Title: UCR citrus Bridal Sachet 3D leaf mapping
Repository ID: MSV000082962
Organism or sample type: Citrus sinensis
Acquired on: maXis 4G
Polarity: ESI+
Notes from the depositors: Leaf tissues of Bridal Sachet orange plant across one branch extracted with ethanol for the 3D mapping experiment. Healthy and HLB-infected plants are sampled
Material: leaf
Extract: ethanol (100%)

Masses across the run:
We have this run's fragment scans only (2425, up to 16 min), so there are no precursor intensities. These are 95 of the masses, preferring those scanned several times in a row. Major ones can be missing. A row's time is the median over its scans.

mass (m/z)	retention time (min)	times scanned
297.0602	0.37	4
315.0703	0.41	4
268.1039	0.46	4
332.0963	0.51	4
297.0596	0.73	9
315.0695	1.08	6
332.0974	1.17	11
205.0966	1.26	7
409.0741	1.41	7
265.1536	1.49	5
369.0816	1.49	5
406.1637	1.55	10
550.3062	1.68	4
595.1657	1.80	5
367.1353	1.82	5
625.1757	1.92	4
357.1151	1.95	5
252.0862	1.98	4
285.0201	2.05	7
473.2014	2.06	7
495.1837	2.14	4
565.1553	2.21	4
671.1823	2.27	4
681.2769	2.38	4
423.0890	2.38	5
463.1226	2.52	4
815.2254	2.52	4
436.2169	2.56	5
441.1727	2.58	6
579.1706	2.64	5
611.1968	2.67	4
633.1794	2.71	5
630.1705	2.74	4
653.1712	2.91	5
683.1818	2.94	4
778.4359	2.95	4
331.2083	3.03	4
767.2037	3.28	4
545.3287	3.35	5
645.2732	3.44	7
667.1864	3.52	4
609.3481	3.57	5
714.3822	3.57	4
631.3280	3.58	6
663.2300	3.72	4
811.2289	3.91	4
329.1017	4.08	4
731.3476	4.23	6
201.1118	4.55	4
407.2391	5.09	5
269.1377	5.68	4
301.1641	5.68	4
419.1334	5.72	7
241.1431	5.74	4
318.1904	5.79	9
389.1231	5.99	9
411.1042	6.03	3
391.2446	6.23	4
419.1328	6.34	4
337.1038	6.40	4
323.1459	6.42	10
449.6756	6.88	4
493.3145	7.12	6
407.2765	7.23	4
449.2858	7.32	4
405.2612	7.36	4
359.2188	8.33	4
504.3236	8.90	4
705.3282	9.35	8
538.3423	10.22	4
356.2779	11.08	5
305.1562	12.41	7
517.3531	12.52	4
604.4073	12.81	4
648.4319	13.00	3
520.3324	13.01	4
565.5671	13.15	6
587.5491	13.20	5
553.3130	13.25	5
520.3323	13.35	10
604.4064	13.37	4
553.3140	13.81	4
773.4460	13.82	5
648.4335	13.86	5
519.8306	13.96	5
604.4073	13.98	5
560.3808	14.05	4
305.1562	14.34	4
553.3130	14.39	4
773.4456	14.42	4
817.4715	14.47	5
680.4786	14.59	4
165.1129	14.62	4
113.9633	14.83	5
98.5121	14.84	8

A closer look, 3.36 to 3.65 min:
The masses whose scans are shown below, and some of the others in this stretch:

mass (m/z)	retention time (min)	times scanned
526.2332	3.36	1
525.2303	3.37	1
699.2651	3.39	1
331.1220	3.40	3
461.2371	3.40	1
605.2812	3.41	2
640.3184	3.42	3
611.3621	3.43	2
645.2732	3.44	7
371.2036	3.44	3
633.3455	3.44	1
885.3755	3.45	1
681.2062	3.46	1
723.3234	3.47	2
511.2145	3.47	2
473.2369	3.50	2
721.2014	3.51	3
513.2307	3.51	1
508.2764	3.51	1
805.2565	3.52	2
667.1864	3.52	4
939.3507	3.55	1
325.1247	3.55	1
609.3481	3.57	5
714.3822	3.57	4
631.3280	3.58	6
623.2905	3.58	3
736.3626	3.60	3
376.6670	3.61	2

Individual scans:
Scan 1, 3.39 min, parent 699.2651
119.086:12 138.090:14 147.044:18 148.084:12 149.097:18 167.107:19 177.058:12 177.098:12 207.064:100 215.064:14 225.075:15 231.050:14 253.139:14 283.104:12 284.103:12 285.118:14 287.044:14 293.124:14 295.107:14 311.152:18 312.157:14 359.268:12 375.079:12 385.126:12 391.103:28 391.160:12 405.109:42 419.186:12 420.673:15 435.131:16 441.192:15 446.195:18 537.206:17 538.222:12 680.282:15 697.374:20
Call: Tentative composition C36H43O14+. A better scan would help confirm this.
Assigned peaks:
  537.206: C30H33O9+ (loss of C6H10O5)
  391.160: C17H27O10+
  391.103: C19H19O9+
  385.126: C21H21O7+
  293.124: C12H21O8+
  285.118: C10H21O9+
  231.050: C9H11O7+
  225.075: C11H13O5+
  207.064: C11H11O4+
  167.107: C10H15O2+
  149.097: C10H13O+
  147.044: C9H7O2+
  119.086: C9H11+

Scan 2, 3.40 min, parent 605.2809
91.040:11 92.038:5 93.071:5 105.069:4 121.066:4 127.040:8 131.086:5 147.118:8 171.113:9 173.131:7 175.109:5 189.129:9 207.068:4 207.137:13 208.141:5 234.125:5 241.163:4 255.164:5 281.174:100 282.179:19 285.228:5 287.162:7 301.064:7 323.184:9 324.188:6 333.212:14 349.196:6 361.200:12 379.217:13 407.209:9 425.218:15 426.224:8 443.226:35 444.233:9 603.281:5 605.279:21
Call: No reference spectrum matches. Formula: undetermined. Losses from the precursor: C6H10O5 to 443.226, C6H12O6 to 425.218, C12H20O10 to 281.174. Fragments with one fitting formula: 93.071 C7H9+.

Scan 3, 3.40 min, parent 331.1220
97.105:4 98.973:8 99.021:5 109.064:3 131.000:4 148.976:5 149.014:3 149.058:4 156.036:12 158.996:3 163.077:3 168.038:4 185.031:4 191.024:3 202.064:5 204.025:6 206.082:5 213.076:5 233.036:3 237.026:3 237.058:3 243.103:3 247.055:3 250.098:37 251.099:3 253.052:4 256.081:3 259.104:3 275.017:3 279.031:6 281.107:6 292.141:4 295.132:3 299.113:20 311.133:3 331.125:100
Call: Tentative composition C16H19N4O2S+. Another ion of the same compound would help confirm this.
Assigned peaks:
  331.125: C16H19N4O2S+ (precursor)
  281.107: C12H17N4O2S+ (loss of C4H2)
  253.052: C13H9N4S+
  233.036: C11H9N2O2S+ (loss of C5H10N2)
  213.076: C11H9N4O+ (loss of C5H10OS)
  109.064: C7H9O+

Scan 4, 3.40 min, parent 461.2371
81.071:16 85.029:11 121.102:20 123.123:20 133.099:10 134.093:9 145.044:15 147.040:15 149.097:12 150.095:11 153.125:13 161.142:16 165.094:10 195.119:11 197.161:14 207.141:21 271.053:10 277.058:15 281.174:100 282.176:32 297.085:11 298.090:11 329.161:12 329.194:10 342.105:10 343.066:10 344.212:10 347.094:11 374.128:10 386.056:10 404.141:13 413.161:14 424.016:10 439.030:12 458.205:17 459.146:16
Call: Tentative composition C22H37O10+. Some main peaks are unassigned, so the spectrum may be mixed.

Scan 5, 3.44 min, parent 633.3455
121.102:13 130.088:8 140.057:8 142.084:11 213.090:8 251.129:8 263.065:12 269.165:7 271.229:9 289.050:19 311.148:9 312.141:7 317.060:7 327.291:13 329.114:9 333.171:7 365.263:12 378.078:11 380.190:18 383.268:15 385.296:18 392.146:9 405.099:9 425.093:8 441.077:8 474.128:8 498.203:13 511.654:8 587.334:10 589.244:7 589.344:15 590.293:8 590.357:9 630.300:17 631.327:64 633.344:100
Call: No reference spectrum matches. Formula: undetermined. Losses from the precursor: CH2O2 to 587.334. Fragments with one fitting formula: 121.102 C9H13+.

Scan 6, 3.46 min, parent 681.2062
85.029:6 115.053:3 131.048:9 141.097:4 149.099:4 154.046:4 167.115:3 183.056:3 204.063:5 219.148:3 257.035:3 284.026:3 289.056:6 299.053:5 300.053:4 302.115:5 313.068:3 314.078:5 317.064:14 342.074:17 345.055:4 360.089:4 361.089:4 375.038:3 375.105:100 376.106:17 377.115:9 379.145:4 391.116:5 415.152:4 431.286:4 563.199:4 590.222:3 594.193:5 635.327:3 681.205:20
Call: Tentative composition C31H37O17+.
Assigned peaks:
  681.205: C31H37O17+ (precursor)
  391.116: C23H19O6+
  375.105: C19H19O8+
  317.064: C16H13O7+
  299.053: C16H11O6+
  289.056: C11H13O9+
  131.048: C9H7O+
  85.029: C4H5O2+

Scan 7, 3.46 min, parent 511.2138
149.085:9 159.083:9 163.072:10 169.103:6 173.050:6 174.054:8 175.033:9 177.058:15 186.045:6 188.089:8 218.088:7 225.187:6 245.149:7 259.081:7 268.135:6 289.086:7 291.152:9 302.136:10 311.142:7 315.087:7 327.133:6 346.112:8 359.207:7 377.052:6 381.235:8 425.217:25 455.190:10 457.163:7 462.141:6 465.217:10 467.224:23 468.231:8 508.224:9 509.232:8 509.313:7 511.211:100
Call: Tentative composition C23H36NaO11+. A better scan would help confirm this.

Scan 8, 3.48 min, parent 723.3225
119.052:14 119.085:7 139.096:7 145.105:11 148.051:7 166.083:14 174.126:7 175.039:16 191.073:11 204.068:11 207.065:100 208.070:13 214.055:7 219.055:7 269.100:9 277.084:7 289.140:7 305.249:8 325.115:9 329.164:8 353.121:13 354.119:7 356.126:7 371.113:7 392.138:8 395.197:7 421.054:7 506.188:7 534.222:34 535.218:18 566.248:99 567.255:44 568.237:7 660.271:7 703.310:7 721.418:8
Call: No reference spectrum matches. Formula: undetermined. Fragments with one fitting formula: 119.085 C9H11+.

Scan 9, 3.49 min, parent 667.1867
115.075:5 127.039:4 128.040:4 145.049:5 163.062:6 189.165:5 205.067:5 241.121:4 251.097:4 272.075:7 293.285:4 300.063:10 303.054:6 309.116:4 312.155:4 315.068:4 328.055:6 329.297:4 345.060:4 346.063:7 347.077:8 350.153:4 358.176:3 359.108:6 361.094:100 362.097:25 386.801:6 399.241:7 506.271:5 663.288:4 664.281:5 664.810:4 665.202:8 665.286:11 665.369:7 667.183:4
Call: Composition C30H35O17+; not identified further. Class: Flavonoids.
Assigned peaks:
  667.183: C30H35O17+ (precursor)
  361.094: C11H21O13+
  347.077: C17H15O8+
  345.060: C17H13O8+
  315.068: C13H15O9+
  303.054: C8H15O12+
  145.049: C6H9O4+
  127.039: C6H7O3+
  115.075: C6H11O2+
Structure candidates for C30H34O17 [M+H]+, most likely first:
  Sudachiin C, COc1cc(-c2cc(=O)c3c(O)c(OC)c(OC4OC(COC(=O)CC(C)(O)COC=O)C(O)C(O)C4O)c(OC)c3o2)ccc1O: 0.07
  Sudachiin B, COc1cc(-c2cc(=O)c3c(O)c(OC)c(O)c(OC)c3o2)ccc1OC1OC(COC(=O)CC(C)(O)COC=O)C(O)C(O)C1O: 0.04
  other: 0.89

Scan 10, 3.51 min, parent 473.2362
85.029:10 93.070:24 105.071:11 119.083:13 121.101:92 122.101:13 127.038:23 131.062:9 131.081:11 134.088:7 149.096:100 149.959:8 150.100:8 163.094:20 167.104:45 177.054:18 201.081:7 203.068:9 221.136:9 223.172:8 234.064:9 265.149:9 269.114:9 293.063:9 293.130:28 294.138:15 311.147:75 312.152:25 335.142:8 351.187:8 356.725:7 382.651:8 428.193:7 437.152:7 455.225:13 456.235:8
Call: Tentative composition C23H37O10+. A better scan would help confirm this.
Assigned peaks:
  455.225: C23H35O9+ (loss of H2O)
  311.147: C16H23O6+ (loss of C7H14O4)
  221.136: C10H21O5+
  203.068: C12H11O3+
  177.054: C10H9O3+
  167.104: C10H15O2+
  163.094: C7H15O4+
  149.096: C10H13O+
  127.038: C6H7O3+
  121.101: C9H13+
  105.071: C8H9+
  93.070: C7H9+
  85.029: C4H5O2+

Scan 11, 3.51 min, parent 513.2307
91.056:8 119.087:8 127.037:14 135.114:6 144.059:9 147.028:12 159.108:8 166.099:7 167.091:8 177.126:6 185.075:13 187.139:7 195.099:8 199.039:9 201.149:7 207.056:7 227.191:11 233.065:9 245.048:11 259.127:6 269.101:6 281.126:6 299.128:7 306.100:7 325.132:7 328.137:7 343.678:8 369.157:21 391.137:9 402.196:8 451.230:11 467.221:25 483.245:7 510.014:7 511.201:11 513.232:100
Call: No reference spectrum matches. Candidate ion formulas, none certain: C27H31F2N4O4+, score 0.13. Losses from the precursor: CH2O2 to 467.221.

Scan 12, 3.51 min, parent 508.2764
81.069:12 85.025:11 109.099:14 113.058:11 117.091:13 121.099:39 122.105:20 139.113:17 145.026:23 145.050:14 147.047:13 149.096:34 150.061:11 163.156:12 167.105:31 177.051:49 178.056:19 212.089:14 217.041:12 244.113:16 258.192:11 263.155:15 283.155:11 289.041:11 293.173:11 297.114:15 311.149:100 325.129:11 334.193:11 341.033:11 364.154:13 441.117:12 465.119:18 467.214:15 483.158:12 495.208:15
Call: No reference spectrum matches. Formula: undetermined. Fragments with one fitting formula: 163.156 C6H19N4O+, 139.113 C9H15O+.

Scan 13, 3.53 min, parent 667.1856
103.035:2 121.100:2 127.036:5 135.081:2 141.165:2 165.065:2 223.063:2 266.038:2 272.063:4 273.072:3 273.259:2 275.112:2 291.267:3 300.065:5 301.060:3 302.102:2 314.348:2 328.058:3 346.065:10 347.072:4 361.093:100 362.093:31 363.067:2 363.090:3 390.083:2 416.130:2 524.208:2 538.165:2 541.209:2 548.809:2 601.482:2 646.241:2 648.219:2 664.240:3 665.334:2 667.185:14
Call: Likely formula C30H34O17 ([M+H]+, ion C30H35O17+). Class: Flavonoids.
Structure candidates for C30H34O17 [M+H]+, most likely first:
  COc1cc(-c2cc(=O)c3c(O)c(OC)c(OC4OC(COC(=O)CC(C)(O)CC(=O)O)C(O)C(O)C4O)c(OC)c3o2)ccc1O: 0.13
  COc1cc(-c2cc(=O)c3c(O)c(OC)c(O)c(OC)c3o2)ccc1OC1OC(COC(=O)CC(C)(O)CC(=O)O)C(O)C(O)C1O: 0.09
  COc1cc(-c2cc(=O)c3c(O)c(OC)c(OC4OC(COC(=O)CC(C)(O)CC(=O)O)C(O)C(O)C4O)cc3o2)cc(OC)c1O (in silico): 0.07
  other: 0.71

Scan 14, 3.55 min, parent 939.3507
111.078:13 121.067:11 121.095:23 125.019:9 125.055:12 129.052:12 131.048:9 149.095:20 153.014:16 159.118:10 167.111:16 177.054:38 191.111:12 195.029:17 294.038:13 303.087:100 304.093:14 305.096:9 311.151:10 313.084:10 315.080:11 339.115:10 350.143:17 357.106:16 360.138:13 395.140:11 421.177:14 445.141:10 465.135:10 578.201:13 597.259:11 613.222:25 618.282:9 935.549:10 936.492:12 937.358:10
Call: Likely formula C44H58O22 ([M+H]+, ion C44H59O22+). A better scan would help confirm this.
Assigned peaks:
  613.222: C32H37O12+
  597.259: C22H45O18+
  445.141: C30H21O4+
  421.177: C29H25O3+
  339.115: C27H15+
  313.084: C21H13O3+
  305.096: C23H13O+
  303.087: C16H15O6+
  195.029: C9H7O5+
  177.054: C10H9O3+
  149.095: C10H13O+
  131.048: C9H7O+

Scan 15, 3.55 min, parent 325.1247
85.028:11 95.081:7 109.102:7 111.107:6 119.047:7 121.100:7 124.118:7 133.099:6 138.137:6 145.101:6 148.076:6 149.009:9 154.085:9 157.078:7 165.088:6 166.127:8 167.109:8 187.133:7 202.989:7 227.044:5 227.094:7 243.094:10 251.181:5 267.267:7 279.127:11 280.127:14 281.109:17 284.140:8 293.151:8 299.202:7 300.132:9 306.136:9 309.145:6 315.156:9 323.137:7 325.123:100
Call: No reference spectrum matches. Formula: undetermined. Fragments with one fitting formula: 145.101 C11H13+, 109.102 C8H13+.

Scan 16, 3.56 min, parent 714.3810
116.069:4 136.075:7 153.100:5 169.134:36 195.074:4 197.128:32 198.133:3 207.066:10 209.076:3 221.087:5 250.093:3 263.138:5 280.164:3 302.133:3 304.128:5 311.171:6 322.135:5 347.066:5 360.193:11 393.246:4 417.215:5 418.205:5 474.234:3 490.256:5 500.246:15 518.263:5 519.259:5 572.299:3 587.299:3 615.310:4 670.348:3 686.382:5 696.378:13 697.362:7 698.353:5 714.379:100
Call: Likely formula C35H51N7O9 ([M+H]+, ion C35H52N7O9+). Class: Carboxylic acids and derivatives. A better scan would help confirm this.
Assigned peaks:
  714.379: C35H52N7O9+ (precursor)
  698.353: C34H48N7O9+ (loss of CH4)
  686.382: C34H52N7O8+ (loss of CO)
  615.310: C30H43N6O8+ (loss of C5H9NO)
  280.164: C14H22N3O3+
  263.138: C14H19N2O3+
  221.087: C6H13N4O5+
  197.128: C10H17N2O2+
  169.134: C9H17N2O+
  136.075: C8H10NO+
Structure candidates for C35H51N7O9 [M+H]+, most likely first:
  CC(C)C1NC(=O)C2CCCN2C(=O)C(C(C)C)NC(=O)C2CCCN2C(=O)C(C(C)O)NC(=O)CNC(=O)C(Cc2ccc(O)cc2)NC1=O (in silico): 0.19
  other: 0.81

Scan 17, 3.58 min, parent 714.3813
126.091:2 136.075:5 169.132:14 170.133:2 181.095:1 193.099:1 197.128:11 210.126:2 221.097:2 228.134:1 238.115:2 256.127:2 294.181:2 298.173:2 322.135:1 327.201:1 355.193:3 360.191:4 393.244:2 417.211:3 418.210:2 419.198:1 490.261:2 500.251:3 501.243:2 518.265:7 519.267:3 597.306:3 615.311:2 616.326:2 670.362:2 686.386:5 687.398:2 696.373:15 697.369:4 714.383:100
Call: Likely formula C35H51N7O9 ([M+H]+, ion C35H52N7O9+). Class: Carboxylic acids and derivatives.
Assigned peaks:
  714.383: C35H52N7O9+ (precursor)
  696.373: C35H50N7O8+ (loss of H2O)
  686.386: C34H52N7O8+ (loss of CO)
  615.311: C30H43N6O8+ (loss of C5H9NO)
  500.251: C25H34N5O6+
  294.181: C15H24N3O3+
  238.115: C6H16N5O5+
  228.134: C10H18N3O3+
  210.126: C15H16N+
  197.128: C10H17N2O2+
  193.099: C15H13+
  169.132: C9H17N2O+
  136.075: C8H10NO+
  126.091: C7H12NO+
Structure candidates for C35H51N7O9 [M+H]+, most likely first:
  CC(C)C1NC(=O)C2CCCN2C(=O)C(C(C)C)NC(=O)C2CCCN2C(=O)C(C(C)O)NC(=O)CNC(=O)C(Cc2ccc(O)cc2)NC1=O (in silico): 0.21
  other: 0.79

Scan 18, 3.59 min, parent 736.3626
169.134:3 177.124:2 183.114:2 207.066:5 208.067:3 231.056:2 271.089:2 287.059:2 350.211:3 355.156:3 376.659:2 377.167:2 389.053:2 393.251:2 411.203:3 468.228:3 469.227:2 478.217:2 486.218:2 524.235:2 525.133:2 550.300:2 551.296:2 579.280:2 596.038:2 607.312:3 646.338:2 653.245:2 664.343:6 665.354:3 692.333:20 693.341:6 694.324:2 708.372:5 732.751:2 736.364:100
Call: Elutes with scan 16, and the two masses fit one molecule, C35H51N7O9, as [M+H]+ there and [M+Na]+ here. So this ion is probably C35H51N7NaO9+.
Assigned peaks:
  736.364: C35H51N7NaO9+ (precursor)
  708.372: C34H51N7NaO8+ (loss of CO)
  665.354: C34H50N4NaO8+ (loss of CHN3O)
  525.133: C21H22N6NaO9+
  169.134: C9H17N2O+

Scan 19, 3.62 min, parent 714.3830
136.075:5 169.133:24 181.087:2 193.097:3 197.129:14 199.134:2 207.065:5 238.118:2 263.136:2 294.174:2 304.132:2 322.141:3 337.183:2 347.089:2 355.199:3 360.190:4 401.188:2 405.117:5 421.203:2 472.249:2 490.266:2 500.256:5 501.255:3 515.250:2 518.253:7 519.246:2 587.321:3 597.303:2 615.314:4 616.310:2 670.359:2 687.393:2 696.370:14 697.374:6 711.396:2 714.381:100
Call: Likely formula C35H51N7O9 ([M+H]+, ion C35H52N7O9+). Class: Carboxylic acids and derivatives.
Assigned peaks:
  714.381: C35H52N7O9+ (precursor)
  696.370: C35H50N7O8+ (loss of H2O)
  670.359: C33H48N7O8+ (loss of C2H4O)
  615.314: C30H43N6O8+ (loss of C5H9NO)
  515.250: C26H35N4O7+ (loss of C9H17N3O2)
  294.174: C10H24N5O5+
  238.118: C11H16N3O3+
  197.129: C10H17N2O2+
  193.097: C10H13N2O2+
  169.133: C9H17N2O+
  136.075: C8H10NO+
Structure candidates for C35H51N7O9 [M+H]+, most likely first:
  CC(C)C1NC(=O)C2CCCN2C(=O)C(C(C)C)NC(=O)C2CCCN2C(=O)C(C(C)O)NC(=O)CNC(=O)C(Cc2ccc(O)cc2)NC1=O (in silico): 0.21
  other: 0.79

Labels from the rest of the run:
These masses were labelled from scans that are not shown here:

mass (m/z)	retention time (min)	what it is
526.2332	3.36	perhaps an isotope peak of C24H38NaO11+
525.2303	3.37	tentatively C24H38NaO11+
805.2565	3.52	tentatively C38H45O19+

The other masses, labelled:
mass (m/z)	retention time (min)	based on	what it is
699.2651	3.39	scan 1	tentatively C36H43O14+
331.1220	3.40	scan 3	tentatively C16H19N4O2S+
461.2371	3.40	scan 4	tentatively C22H37O10+ (the spectrum may be mixed)
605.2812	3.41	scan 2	unknown
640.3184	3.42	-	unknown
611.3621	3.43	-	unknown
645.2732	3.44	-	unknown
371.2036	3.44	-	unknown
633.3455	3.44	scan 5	unknown
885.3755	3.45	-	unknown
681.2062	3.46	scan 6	tentatively C31H37O17+
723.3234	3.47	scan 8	unknown
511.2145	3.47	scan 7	tentatively C23H36NaO11+
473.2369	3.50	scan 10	tentatively C23H37O10+
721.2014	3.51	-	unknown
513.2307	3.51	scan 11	unknown
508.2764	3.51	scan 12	unknown
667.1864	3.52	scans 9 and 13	probably C30H34O17 [M+H]+
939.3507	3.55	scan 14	probably C44H58O22 [M+H]+
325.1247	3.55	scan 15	unknown
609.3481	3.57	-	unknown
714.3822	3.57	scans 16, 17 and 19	probably C35H51N7O9 [M+H]+
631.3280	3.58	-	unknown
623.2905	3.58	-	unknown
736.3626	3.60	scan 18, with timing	probably [M+Na]+ of the molecule that gives 714.3822 (C35H51N7O9)
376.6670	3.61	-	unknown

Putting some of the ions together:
- At 3.57 min, 2 masses probably come from one molecule, C35H51N7O9: 714.3822 [M+H]+ and 736.3626 [M+Na]+.